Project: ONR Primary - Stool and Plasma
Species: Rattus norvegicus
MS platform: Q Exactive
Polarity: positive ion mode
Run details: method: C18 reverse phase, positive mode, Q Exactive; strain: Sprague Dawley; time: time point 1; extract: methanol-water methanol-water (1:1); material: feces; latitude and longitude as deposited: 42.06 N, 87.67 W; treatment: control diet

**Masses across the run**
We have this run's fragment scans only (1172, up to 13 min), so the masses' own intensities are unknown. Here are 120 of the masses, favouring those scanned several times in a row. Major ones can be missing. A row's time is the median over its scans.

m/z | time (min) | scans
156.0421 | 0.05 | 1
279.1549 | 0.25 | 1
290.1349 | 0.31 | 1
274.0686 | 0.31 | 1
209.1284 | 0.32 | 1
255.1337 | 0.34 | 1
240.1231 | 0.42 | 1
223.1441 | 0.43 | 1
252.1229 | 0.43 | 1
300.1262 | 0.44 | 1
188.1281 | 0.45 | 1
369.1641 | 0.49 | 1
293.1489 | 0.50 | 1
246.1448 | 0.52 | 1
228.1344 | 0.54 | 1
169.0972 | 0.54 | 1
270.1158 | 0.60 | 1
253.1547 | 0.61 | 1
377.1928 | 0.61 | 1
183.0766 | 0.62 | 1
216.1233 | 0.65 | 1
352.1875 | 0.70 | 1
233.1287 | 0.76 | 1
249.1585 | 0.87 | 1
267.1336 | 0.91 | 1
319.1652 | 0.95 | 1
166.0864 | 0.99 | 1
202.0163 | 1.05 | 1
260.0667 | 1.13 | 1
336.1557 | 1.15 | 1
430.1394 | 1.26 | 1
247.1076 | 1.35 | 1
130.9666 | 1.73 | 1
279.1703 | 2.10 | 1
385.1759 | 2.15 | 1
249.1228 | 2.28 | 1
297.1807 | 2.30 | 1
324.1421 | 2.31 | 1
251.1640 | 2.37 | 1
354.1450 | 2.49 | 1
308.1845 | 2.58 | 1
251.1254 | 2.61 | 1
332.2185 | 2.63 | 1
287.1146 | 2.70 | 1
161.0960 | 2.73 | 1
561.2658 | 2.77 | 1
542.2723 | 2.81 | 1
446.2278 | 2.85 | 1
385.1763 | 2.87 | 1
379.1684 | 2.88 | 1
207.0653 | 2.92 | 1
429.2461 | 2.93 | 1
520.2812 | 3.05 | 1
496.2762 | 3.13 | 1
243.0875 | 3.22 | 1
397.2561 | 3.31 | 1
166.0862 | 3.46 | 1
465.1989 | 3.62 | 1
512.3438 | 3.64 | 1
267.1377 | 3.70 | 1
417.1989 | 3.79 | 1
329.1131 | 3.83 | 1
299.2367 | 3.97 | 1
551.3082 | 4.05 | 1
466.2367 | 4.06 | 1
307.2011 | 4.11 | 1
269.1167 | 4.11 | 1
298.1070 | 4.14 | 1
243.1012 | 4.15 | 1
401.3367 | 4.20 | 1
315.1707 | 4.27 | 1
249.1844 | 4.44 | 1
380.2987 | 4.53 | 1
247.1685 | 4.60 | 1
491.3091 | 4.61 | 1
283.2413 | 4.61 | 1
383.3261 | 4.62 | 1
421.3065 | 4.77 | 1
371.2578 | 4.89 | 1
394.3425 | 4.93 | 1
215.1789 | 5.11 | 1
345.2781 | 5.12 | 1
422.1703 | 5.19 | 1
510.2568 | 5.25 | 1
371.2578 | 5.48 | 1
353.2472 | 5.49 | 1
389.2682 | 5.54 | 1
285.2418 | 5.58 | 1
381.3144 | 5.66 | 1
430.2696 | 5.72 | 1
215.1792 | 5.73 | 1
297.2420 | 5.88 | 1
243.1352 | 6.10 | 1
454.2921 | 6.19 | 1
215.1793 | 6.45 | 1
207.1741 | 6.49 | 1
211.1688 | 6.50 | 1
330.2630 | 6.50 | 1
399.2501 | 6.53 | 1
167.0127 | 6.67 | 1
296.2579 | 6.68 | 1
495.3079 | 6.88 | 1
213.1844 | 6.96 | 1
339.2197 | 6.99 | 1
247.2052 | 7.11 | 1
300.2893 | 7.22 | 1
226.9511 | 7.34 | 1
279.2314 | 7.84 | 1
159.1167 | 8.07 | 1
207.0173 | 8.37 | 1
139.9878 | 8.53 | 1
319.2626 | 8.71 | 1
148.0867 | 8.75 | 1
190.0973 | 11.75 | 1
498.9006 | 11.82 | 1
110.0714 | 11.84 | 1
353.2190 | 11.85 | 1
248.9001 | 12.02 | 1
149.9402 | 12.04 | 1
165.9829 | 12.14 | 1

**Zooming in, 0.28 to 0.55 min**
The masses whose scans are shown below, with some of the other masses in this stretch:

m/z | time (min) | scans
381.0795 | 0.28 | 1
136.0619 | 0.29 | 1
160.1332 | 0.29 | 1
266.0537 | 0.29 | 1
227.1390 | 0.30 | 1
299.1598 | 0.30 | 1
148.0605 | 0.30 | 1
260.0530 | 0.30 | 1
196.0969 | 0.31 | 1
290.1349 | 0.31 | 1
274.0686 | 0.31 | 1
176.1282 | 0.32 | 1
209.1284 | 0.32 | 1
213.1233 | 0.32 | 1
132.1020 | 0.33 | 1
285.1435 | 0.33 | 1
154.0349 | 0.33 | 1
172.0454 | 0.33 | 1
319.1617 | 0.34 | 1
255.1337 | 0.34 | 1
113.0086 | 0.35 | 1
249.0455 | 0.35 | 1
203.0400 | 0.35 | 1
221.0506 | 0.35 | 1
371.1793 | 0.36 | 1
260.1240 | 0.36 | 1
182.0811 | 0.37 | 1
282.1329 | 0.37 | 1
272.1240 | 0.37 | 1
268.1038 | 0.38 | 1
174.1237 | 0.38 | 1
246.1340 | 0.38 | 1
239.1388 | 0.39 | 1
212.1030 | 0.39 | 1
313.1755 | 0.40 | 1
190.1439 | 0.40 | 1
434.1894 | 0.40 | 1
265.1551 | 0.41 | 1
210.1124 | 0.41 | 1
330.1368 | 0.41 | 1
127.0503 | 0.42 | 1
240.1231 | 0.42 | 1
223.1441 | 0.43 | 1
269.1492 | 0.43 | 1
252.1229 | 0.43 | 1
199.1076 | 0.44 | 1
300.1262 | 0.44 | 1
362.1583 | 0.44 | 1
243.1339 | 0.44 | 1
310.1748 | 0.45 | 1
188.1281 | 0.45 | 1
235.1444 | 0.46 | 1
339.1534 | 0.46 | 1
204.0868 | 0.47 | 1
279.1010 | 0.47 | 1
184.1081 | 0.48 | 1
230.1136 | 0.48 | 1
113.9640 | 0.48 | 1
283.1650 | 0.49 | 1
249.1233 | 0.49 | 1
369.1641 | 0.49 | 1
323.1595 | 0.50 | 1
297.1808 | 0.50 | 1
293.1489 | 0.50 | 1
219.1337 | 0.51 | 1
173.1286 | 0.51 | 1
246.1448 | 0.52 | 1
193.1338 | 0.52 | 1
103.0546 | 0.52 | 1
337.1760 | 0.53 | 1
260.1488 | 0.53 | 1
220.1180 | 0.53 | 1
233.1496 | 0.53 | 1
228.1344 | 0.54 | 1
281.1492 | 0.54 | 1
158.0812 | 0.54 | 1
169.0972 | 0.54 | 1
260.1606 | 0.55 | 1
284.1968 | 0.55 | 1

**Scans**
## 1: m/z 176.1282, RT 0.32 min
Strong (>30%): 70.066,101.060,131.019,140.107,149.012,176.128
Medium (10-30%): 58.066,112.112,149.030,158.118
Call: Tentatively 5-(2-hydroxypropylamino)pentanoic acid, CC(O)CNCCCCC(=O)O (C8H17NO3, [M+H]+). (p = 0.60).
Peak assignments: 58.066 C3H8N+ | 70.066 C4H8N+ | 101.060 C5H9O2+ (C3H9NO lost) | 112.112 C7H14N+ (CH2O2 + H2O lost) | 140.107 C8H14NO+ (2 H2O lost) | 158.118 C8H16NO2+ (H2O lost) | 176.128 C8H18NO3+ (precursor)
Ranked candidates for C8H17NO3 [M+H]+: 5-(2-hydroxypropylamino)pentanoic acid, CC(O)CNCCCCC(=O)O: 0.60 | 5-(3-hydroxypropylamino)pentanoic acid, O=C(O)CCCCNCCCO: 0.09 | other: 0.31

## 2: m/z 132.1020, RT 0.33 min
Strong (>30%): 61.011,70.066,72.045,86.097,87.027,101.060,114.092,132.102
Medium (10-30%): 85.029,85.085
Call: C6H14NO2+; most likely C6H13NO2 as [M+H]+. No structure assigned. (p = 0.82).
Peak assignments: 70.066 C4H8N+ (C2H6O2 lost) | 72.045 C3H6NO+ (C3H8O lost) | 86.097 C5H12N+ (CH2O2 lost) | 101.060 C5H9O2+ (CH5N lost) | 114.092 C6H12NO+ (H2O lost) | 132.102 C6H14NO2+ (precursor)

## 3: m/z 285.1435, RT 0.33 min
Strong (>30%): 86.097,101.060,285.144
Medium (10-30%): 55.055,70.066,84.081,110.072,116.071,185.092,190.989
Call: Tentative composition C13H21N2O5+. (p = 0.73).
Peak assignments: 55.055 C4H7+ | 70.066 C4H8N+ | 84.081 C5H10N+ | 86.097 C5H12N+ | 101.060 C5H9O2+ | 116.071 C5H10NO2+ | 185.092 C8H13N2O3+ | 285.144 C13H21N2O5+ (precursor)

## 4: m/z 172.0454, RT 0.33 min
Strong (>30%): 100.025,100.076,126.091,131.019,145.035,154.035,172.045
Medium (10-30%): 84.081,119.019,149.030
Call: Losses from the precursor: H2O to 154.035, HCN to 145.035. No formula scored well. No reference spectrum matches.

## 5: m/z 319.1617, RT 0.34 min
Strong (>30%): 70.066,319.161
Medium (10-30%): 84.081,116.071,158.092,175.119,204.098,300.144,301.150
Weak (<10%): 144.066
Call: C12H23N4O6+; most likely C12H22N4O6 as [M+H]+. No structure assigned. (p = 0.75).
Peak assignments: 70.066 C4H8N+ | 84.081 C5H10N+ | 116.071 C5H10NO2+ | 144.066 C6H10NO3+ | 158.092 C6H12N3O2+ | 175.119 C6H15N4O2+ | 204.098 C7H14N3O4+ | 300.144 C12H20N4O5+• | 301.150 C12H21N4O5+ (H2O lost) | 319.161 C12H23N4O6+ (precursor)

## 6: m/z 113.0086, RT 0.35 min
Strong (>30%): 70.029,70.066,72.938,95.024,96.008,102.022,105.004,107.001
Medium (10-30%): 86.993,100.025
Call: No formula scored well. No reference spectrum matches.

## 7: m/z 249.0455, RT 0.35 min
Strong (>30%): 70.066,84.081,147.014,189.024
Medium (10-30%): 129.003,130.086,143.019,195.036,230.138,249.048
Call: Losses from the precursor: C2H4O2 to 189.024. Ranked ion formulas (unconfirmed): C9H14ClN2O2S+ 0.50; C8H14N2O3PS+ 0.28. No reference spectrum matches.

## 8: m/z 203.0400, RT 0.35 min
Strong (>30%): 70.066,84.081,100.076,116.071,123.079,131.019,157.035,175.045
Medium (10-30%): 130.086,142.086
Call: Losses from the precursor: CO to 175.045, CH2O2 to 157.035. No formula scored well. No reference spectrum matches.

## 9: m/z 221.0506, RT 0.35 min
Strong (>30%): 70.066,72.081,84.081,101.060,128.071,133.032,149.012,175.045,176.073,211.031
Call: Losses from the precursor: CH2O2 to 175.045. No formula scored well. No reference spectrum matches.

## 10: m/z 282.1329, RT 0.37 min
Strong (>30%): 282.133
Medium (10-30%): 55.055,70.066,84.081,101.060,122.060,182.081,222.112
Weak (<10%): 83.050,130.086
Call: Tentative composition C14H20NO5+. A better scan would help confirm this. (p = 0.66).
Peak assignments: 55.055 C4H7+ | 70.066 C4H8N+ | 83.050 C5H7O+ | 84.081 C5H10N+ | 101.060 C5H9O2+ | 122.060 C7H8NO+ | 130.086 C6H12NO2+ | 182.081 C9H12NO3+ | 222.112 C12H16NO3+ (C2H4O2 lost) | 282.133 C14H20NO5+ (precursor)

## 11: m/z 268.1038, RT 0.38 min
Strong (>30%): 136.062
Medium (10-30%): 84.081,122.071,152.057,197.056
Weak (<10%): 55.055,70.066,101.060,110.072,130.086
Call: Tentatively Adenosine, Nc1ncnc2c1ncn2C1OC(CO)C(O)C1O (C10H13N5O4, [M+H]+). (p = 0.69). Class: Purine nucleosides.
Peak assignments: 70.066 C4H8N+ | 84.081 C5H10N+ | 101.060 C5H9O2+ | 110.072 C5H8N3+ | 122.071 C6H8N3+ | 136.062 C5H6N5+ | 152.057 C5H6N5O+ | 197.056 C8H9N2O4+ (C2H5N3 lost)
Ranked candidates for C10H13N5O4 [M+H]+: Adenosine, Nc1ncnc2c1ncn2C1OC(CO)C(O)C1O: 0.69 | other: 0.31

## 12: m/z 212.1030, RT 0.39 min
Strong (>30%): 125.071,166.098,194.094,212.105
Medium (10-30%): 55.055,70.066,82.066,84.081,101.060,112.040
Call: Composition C9H14N3O3+; not identified further. (p = 0.98).
Peak assignments: 55.055 C4H7+ | 70.066 C4H8N+ | 82.066 C5H8N+ | 84.081 C5H10N+ | 101.060 C5H9O2+ | 112.040 C5H6NO2+ | 125.071 C6H9N2O+ (C3H5NO2 lost) | 166.098 C8H12N3O+ (CH2O2 lost) | 194.094 C9H12N3O2+ (H2O lost) | 212.105 C9H14N3O3+ (precursor)

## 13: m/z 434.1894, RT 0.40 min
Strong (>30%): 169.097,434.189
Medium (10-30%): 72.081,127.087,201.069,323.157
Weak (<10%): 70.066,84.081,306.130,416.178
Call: C17H32N5O4S2+; most likely C17H31N5O4S2 as [M+H]+. No structure assigned. (p = 0.87). Class: Carboxylic acids and derivatives.
Peak assignments: 70.066 C4H8N+ | 72.081 C4H10N+ | 84.081 C5H10N+ | 127.087 C6H11N2O+ | 169.097 C8H13N2O2+ | 306.130 C12H24N3O2S2+ | 323.157 C12H27N4O2S2+ | 416.178 C17H30N5O3S2+ (H2O lost) | 434.189 C17H32N5O4S2+ (precursor)

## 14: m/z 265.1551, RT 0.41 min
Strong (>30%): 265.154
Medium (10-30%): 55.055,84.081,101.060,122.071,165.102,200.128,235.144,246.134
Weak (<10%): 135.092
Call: Low-mass fragments fit 165.102 C9H13N2O+, 135.092 C8H11N2+, 101.060 C5H9O2+, 84.081 C5H10N+. Ranked ion formulas (unconfirmed): C14H21N2O3+ 0.47. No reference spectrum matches.

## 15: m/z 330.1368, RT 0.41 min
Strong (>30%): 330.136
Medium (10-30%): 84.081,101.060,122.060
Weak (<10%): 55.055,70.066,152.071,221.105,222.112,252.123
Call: Ranked ion formulas (unconfirmed): C15H24NO5S+ 0.78. If right, neutral C15H23NO5S, [M+H]+. Assuming C15H24NO5S+: fragment formulas: 252.123 C13H18NO4+, 222.112 C12H16NO3+, 152.071 C8H10NO2+, 122.060 C7H8NO+, 101.060 C5H9O2+, 84.081 C5H10N+, 70.066 C4H8N+, 55.055 C4H7+. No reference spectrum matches.

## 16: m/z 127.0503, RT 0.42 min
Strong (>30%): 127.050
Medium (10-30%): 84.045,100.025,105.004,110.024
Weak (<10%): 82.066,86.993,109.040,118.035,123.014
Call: [M+H]+ of C5H6N2O2, probably Thymine, Cc1cnc(O)nc1O. (p = 0.86). Class: Diazines.
Peak assignments: 84.045 C4H6NO+ (HNCO lost) | 109.040 C5H5N2O+ (H2O lost) | 110.024 C5H4NO2+ (NH3 lost) | 127.050 C5H7N2O2+ (precursor)
Ranked candidates for C5H6N2O2 [M+H]+: Thymine, Cc1cnc(O)nc1O: 0.86 | other: 0.14

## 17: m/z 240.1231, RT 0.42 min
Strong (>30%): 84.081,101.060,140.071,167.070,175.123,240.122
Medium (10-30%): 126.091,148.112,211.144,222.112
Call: C12H18NO4+; most likely C12H17NO4 as [M+H]+. No structure assigned. (p = 0.81).
Peak assignments: 84.081 C5H10N+ | 101.060 C5H9O2+ | 126.091 C7H12NO+ | 140.071 C7H10NO2+ | 148.112 C10H14N+ (C2H4O4 lost) | 167.070 C9H11O3+ (C3H7NO lost) | 222.112 C12H16NO3+ (H2O lost) | 240.122 C12H18NO4+ (precursor)

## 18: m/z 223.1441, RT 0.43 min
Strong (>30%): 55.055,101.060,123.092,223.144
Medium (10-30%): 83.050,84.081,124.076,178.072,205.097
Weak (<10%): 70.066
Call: Tentative composition C12H19N2O2+. A better scan would help confirm this. (p = 0.81).
Peak assignments: 55.055 C4H7+ | 70.066 C4H8N+ | 83.050 C5H7O+ | 84.081 C5H10N+ | 101.060 C5H9O2+ | 123.092 C7H11N2+ | 124.076 C7H10NO+ (C5H9NO lost) | 223.144 C12H19N2O2+ (precursor)

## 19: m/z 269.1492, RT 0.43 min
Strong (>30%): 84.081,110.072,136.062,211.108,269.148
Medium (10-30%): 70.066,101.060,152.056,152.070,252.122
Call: Low-mass fragments fit 136.062 C5H6N5+, 110.072 C5H8N3+, 101.060 C5H9O2+, 84.081 C5H10N+, 70.066 C4H8N+. No formula scored well. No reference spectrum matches.

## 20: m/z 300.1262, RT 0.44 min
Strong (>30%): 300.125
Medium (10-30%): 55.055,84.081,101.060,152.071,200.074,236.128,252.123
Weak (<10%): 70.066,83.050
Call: Losses from the precursor: CH4S to 252.123. Ranked ion formulas (unconfirmed): C14H22NO4S+ 0.78. If right, neutral C14H21NO4S, [M+H]+. Assuming C14H22NO4S+: fragments: 252.123 C13H18NO4+, 236.128 C13H18NO3+, 200.074 C9H14NO2S+, 152.071 C8H10NO2+, 101.060 C5H9O2+, 84.081 C5H10N+, 83.050 C5H7O+, 70.066 C4H8N+, 55.055 C4H7+. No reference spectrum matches.

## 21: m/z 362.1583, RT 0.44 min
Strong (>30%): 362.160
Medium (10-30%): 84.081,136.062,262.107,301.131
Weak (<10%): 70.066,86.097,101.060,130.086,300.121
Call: Tentative composition C19H24NO6+. A better scan would help confirm this. (p = 0.73).
Peak assignments: 70.066 C4H8N+ | 84.081 C5H10N+ | 86.097 C5H12N+ | 101.060 C5H9O2+ | 130.086 C6H12NO2+ | 262.107 C14H16NO4+ | 301.131 C17H19NO4+• | 362.160 C19H24NO6+ (precursor)

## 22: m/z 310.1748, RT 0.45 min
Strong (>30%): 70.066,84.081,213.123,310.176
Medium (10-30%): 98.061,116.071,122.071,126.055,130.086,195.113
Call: Likely Pro-Pro-Pro, O=C(O)C1CCCN1C(=O)C1CCCN1C(=O)C1CCCN1 or a close isomer (C15H23N3O4, [M+H]+). (p = 0.74). Class: Polypeptides.
Peak assignments: 70.066 C4H8N+ | 84.081 C5H10N+ | 98.061 C5H8NO+ | 116.071 C5H10NO2+ | 122.071 C6H8N3+ | 126.055 C6H8NO2+ | 130.086 C6H12NO2+ | 195.113 C10H15N2O2+ | 213.123 C10H17N2O3+ (C5H7NO lost) | 310.176 C15H24N3O4+ (precursor)

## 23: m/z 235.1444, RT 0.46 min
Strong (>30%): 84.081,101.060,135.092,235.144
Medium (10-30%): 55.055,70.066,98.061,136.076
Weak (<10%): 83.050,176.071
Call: Tentative composition C13H19N2O2+. This spectrum alone may not be enough to confirm it. (p = 0.79).
Peak assignments: 55.055 C4H7+ | 70.066 C4H8N+ | 83.050 C5H7O+ | 84.081 C5H10N+ | 98.061 C5H8NO+ | 101.060 C5H9O2+ | 135.092 C8H11N2+ | 136.076 C8H10NO+ (C5H9NO lost) | 176.071 C10H10NO2+ (C3H9N lost) | 235.144 C13H19N2O2+ (precursor)

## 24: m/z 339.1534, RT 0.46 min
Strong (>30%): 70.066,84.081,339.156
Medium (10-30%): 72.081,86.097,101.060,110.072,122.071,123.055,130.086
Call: Tentative composition C16H23N2O6+. A better scan would help confirm this. (p = 0.55).
Peak assignments: 70.066 C4H8N+ | 72.081 C4H10N+ | 84.081 C5H10N+ | 86.097 C5H12N+ | 101.060 C5H9O2+ | 123.055 C6H7N2O+ | 130.086 C6H12NO2+ | 339.156 C16H23N2O6+ (precursor)

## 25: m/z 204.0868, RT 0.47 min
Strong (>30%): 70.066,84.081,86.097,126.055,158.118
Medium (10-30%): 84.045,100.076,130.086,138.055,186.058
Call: Composition C8H14NO5+; not identified further. (p = 1.00).
Peak assignments: 70.066 C4H8N+ | 84.045 C4H6NO+ | 84.081 C5H10N+ | 86.097 C5H12N+ | 100.076 C5H10NO+ | 126.055 C6H8NO2+ (C2H6O3 lost) | 130.086 C6H12NO2+ (C2H2O3 lost) | 138.055 C7H8NO2+
Ranked candidates for C8H15NO6 [M+H-H2O]+: N-acetylglucosamine, CC(=O)NC1C(O)OC(CO)C(O)C1O: 0.11 | other: 0.89

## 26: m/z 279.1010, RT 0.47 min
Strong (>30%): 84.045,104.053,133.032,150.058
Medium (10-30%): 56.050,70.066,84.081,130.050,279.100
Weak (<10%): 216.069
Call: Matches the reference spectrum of gamma-Glutamylmethionine. Formula C10H18N2O5S, ion [M+H]+, structure CSCCC(N=C(O)CCC(N)C(=O)O)C(=O)O. Class: Organic acids and derivatives > Carboxylic acids and derivatives.
Peak assignments: 56.050 C3H6N+ | 84.045 C4H6NO+ | 104.053 C4H10NS+ | 130.050 C5H8NO3+ | 133.032 C5H9O2S+ (piece *C(CCSC)C(=O)O) | 150.058 C5H12NO2S+ | 216.069 C9H14NO3S+ (CH5NO2 lost) | 279.100 C10H19N2O5S+ (precursor)

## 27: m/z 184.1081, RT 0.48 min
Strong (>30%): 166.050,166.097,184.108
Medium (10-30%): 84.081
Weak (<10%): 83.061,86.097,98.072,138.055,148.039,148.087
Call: C8H14N3O2+; most likely C8H13N3O2 as [M+H]+. No structure assigned. (p = 0.76).
Peak assignments: 83.061 C4H7N2+ | 84.081 C5H10N+ | 86.097 C5H12N+ (C3H2N2O2 lost) | 98.072 C4H8N3+ (C4H6O2 lost) | 138.055 C7H8NO2+ (CH6N2 lost) | 148.087 C8H10N3+ (2 H2O lost) | 166.097 C8H12N3O+ (H2O lost) | 184.108 C8H14N3O2+ (precursor)

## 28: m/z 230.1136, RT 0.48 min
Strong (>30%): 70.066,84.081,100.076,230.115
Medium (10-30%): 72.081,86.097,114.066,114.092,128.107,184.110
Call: C9H16N3O4+; most likely C9H15N3O4 as [M+H]+. No structure assigned. (p = 0.82).
Peak assignments: 70.066 C4H8N+ | 72.081 C4H10N+ | 84.081 C5H10N+ | 86.097 C5H12N+ | 100.076 C5H10NO+ | 114.066 C4H8N3O+ | 114.092 C6H12NO+ | 128.107 C7H14NO+ | 230.115 C9H16N3O4+ (precursor)

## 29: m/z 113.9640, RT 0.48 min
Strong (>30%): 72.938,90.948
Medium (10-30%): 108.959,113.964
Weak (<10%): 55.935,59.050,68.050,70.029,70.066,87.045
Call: Likely iron adduct ion: FeC2H4NO+. (p = 0.97)

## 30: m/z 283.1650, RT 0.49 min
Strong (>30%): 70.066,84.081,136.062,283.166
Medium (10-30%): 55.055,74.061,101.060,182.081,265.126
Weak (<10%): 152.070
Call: Tentative composition C14H23N2O4+. This ion alone may not settle the call. (p = 0.67).
Peak assignments: 55.055 C4H7+ | 70.066 C4H8N+ | 74.061 C3H8NO+ | 84.081 C5H10N+ | 101.060 C5H9O2+ | 152.070 C8H10NO2+ | 182.081 C9H12NO3+ | 283.166 C14H23N2O4+ (precursor)

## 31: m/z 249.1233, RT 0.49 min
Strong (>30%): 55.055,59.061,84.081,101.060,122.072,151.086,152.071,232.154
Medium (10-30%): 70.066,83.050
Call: Tentative composition C13H17N2O3+. This ion alone may not settle the call. (p = 0.65).
Peak assignments: 55.055 C4H7+ | 59.061 C2H7N2+ | 70.066 C4H8N+ | 83.050 C5H7O+ | 84.081 C5H10N+ | 101.060 C5H9O2+ | 151.086 C8H11N2O+ (C5H6O2 lost) | 152.071 C8H10NO2+ (C5H7NO lost)

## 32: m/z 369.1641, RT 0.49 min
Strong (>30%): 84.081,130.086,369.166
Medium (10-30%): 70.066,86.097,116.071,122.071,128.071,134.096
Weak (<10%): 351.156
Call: Ranked ion formulas (unconfirmed): C17H25N2O7+ 0.55. If right, neutral C17H24N2O7, [M+H]+. Assuming C17H25N2O7+: fragment formulas: 351.156 C17H23N2O6+, 134.096 C9H12N+, 130.086 C6H12NO2+, 128.071 C6H10NO2+, 116.071 C5H10NO2+, 86.097 C5H12N+, 84.081 C5H10N+, 70.066 C4H8N+. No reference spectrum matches.

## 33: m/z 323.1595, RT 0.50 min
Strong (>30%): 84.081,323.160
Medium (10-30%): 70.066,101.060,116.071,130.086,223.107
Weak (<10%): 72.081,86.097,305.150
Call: Tentative composition C16H23N2O5+. This ion alone may not settle the call. (p = 0.69).
Peak assignments: 70.066 C4H8N+ | 72.081 C4H10N+ | 84.081 C5H10N+ | 86.097 C5H12N+ | 101.060 C5H9O2+ | 116.071 C5H10NO2+ | 130.086 C6H12NO2+ | 223.107 C11H15N2O3+ | 305.150 C16H21N2O4+ (H2O lost) | 323.160 C16H23N2O5+ (precursor)

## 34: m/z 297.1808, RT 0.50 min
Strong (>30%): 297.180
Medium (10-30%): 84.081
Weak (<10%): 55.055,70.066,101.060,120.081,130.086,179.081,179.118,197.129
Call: Ranked ion formulas (unconfirmed): C15H25N2O4+ 0.56. If right, neutral C15H24N2O4, [M+H]+. Assuming C15H25N2O4+: peaks explained: 197.129 C10H17N2O2+, 179.118 C10H15N2O+, 179.081 C9H11N2O2+, 130.086 C6H12NO2+, 120.081 C8H10N+, 101.060 C5H9O2+, 84.081 C5H10N+, 70.066 C4H8N+, 55.055 C4H7+. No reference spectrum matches.

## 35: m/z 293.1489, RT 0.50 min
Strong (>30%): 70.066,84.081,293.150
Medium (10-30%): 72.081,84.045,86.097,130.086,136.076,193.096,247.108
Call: Elutes with scan 22, and the two masses fit one molecule, C15H23N3O4, as [M+H]+ there and [M+H-NH3]+ here. That would make the ion C15H21N2O4+.
Peak assignments: 70.066 C4H8N+ | 72.081 C4H10N+ | 84.045 C4H6NO+ | 84.081 C5H10N+ | 86.097 C5H12N+ | 130.086 C6H12NO2+ | 136.076 C8H10NO+ | 247.108 C13H15N2O3+ (C2H6O lost) | 293.150 C15H21N2O4+ (precursor)

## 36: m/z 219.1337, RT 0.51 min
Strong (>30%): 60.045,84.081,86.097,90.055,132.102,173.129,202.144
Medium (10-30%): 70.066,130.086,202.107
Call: [M+H]+ of C9H18N2O4; a weak lead is Serylleucine, CC(C)CC(NC(=O)C(N)CO)C(=O)O or something close to it. (p = 0.61). Class: Carboxylic acids and derivatives.
Peak assignments: 60.045 C2H6NO+ | 70.066 C4H8N+ | 84.081 C5H10N+ | 86.097 C5H12N+ | 90.055 C3H8NO2+ | 130.086 C6H12NO2+ (C3H7NO2 lost) | 132.102 C6H14NO2+ (C3H5NO2 lost) | 173.129 C8H17N2O2+ (CH2O2 lost) | 202.107 C9H16NO4+ (NH3 lost)
Ranked candidates for C9H18N2O4 [M+H]+: Serylleucine, CC(C)CC(NC(=O)C(N)CO)C(=O)O: 0.19 | Ser-Ile, CCC(C)C(NC(=O)C(N)CO)C(=O)O: 0.19 | other: 0.62

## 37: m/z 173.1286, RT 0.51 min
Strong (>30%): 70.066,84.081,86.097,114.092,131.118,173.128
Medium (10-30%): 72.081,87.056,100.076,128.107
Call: Composition C8H17N2O2+; not identified further. Possibly formed in the source. (p = 1.00).
Peak assignments: 70.066 C4H8N+ | 72.081 C4H10N+ | 84.081 C5H10N+ (C3H7NO2 lost) | 86.097 C5H12N+ (C3H5NO2 lost) | 87.056 C3H7N2O+ (C5H10O lost) | 100.076 C5H10NO+ (C3H7NO lost) | 114.092 C6H12NO+ (C2H5NO lost) | 128.107 C7H14NO+ (CH3NO lost) | 131.118 C6H15N2O+ (C2H2O lost) | 173.128 C8H17N2O2+ (precursor)

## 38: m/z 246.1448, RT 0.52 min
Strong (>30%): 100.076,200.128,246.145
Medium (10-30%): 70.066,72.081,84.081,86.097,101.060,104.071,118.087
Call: C10H20N3O4+; most likely C10H19N3O4 as [M+H]+. No structure assigned. (p = 0.97). Class: Carboxylic acids and derivatives.
Peak assignments: 70.066 C4H8N+ | 72.081 C4H10N+ | 84.081 C5H10N+ | 86.097 C5H12N+ | 100.076 C5H10NO+ | 101.060 C5H9O2+ | 104.071 C4H10NO2+ | 118.087 C5H12NO2+ | 246.145 C10H20N3O4+ (precursor)

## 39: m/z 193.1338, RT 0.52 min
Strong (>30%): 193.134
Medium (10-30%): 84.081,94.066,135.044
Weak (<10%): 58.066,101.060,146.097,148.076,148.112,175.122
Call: Tentative composition C11H17N2O+. This ion alone may not settle the call. (p = 0.58).
Peak assignments: 58.066 C3H8N+ | 84.081 C5H10N+ | 94.066 C6H8N+ (C5H9NO lost) | 146.097 C10H12N+ (CH5NO lost) | 148.076 C9H10NO+ (C2H7N lost) | 148.112 C10H14N+ (CH3NO lost) | 175.122 C11H15N2+ (H2O lost) | 193.134 C11H17N2O+ (precursor)

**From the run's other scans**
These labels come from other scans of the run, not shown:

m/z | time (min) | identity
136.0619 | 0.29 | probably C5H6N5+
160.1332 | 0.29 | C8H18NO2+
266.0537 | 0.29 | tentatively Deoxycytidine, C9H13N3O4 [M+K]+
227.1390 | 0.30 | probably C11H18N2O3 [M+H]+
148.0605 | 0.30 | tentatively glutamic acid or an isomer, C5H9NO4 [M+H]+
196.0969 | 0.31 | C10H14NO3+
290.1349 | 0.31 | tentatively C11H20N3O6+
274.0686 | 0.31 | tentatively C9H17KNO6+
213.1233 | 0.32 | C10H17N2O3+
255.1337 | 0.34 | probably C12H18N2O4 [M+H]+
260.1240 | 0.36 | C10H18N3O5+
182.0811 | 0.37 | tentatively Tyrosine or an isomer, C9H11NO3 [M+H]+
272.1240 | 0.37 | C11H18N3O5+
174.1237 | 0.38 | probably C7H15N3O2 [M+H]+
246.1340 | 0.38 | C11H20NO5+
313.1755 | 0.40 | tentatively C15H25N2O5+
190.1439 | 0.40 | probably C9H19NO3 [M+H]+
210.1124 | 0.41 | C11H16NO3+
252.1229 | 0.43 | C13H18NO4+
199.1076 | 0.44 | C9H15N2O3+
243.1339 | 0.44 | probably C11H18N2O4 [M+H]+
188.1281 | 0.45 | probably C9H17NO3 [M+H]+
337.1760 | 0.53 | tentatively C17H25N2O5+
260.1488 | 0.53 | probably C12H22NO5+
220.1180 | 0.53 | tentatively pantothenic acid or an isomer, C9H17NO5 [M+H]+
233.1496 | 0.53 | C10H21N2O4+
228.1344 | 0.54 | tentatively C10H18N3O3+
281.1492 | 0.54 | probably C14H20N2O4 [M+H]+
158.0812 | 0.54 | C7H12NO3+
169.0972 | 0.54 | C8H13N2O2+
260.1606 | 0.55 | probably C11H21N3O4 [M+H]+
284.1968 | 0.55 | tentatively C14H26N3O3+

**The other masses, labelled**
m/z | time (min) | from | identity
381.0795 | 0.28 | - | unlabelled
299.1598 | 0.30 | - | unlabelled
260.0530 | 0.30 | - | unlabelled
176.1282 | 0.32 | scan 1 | tentatively 5-(2-hydroxypropylamino)pentanoic acid, C8H17NO3 [M+H]+
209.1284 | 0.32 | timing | probably [M+H-H2O]+ of the molecule that gives 227.1390 (C11H18N2O3)
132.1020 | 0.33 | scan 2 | probably C6H13NO2 [M+H]+
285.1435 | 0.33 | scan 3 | tentatively C13H21N2O5+
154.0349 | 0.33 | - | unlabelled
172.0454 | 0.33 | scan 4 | unlabelled
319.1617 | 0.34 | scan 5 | probably C12H22N4O6 [M+H]+
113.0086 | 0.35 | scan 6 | unlabelled
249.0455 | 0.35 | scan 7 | unlabelled
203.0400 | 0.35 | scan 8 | unlabelled
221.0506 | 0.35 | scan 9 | unlabelled
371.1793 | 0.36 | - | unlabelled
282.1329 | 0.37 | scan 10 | tentatively C14H20NO5+
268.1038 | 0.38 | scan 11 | tentatively Adenosine, C10H13N5O4 [M+H]+
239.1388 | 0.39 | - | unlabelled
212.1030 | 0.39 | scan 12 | C9H14N3O3+
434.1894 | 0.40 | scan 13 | probably C17H31N5O4S2 [M+H]+
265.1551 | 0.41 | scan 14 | unlabelled
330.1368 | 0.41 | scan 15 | unlabelled
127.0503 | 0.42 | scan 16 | likely Thymine, C5H6N2O2 [M+H]+
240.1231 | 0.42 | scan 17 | probably C12H17NO4 [M+H]+
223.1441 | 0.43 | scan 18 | tentatively C12H19N2O2+
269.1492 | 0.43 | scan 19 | unlabelled
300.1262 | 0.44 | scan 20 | unlabelled
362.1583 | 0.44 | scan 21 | tentatively C19H24NO6+
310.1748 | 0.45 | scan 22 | likely Pro-Pro-Pro or an isomer, C15H23N3O4 [M+H]+
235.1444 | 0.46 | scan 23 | tentatively C13H19N2O2+
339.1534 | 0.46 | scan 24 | tentatively C16H23N2O6+
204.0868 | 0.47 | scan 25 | C8H14NO5+
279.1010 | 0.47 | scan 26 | putatively gamma-Glutamylmethionine, C10H18N2O5S [M+H]+
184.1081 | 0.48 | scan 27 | probably C8H13N3O2 [M+H]+
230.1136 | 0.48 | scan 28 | probably C9H15N3O4 [M+H]+
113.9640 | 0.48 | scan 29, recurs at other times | probably an iron adduct ion (perhaps background, or a peak's tail)
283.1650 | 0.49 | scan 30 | tentatively C14H23N2O4+
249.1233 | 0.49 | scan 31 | tentatively C13H17N2O3+
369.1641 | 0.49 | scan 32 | unlabelled
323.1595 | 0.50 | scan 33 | tentatively C16H23N2O5+
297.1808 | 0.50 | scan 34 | unlabelled
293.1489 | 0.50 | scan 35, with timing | probably [M+H-NH3]+ of the molecule that gives 310.1748 (likely Pro-Pro-Pro or an isomer)
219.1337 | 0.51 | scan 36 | tentatively Serylleucine or an isomer, C9H18N2O4 [M+H]+
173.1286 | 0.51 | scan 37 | C8H17N2O2+
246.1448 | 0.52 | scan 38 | probably C10H19N3O4 [M+H]+
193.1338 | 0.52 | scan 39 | tentatively C11H17N2O+
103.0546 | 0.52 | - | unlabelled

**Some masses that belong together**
- At 0.30 min, 2 masses probably come from one molecule, C11H18N2O3: 227.1390 [M+H]+ and 209.1284 [M+H-H2O]+.
- At 0.45 min, 2 masses probably come from one molecule, likely Pro-Pro-Pro or an isomer (C15H23N3O4): 310.1748 [M+H]+ and 293.1489 [M+H-NH3]+.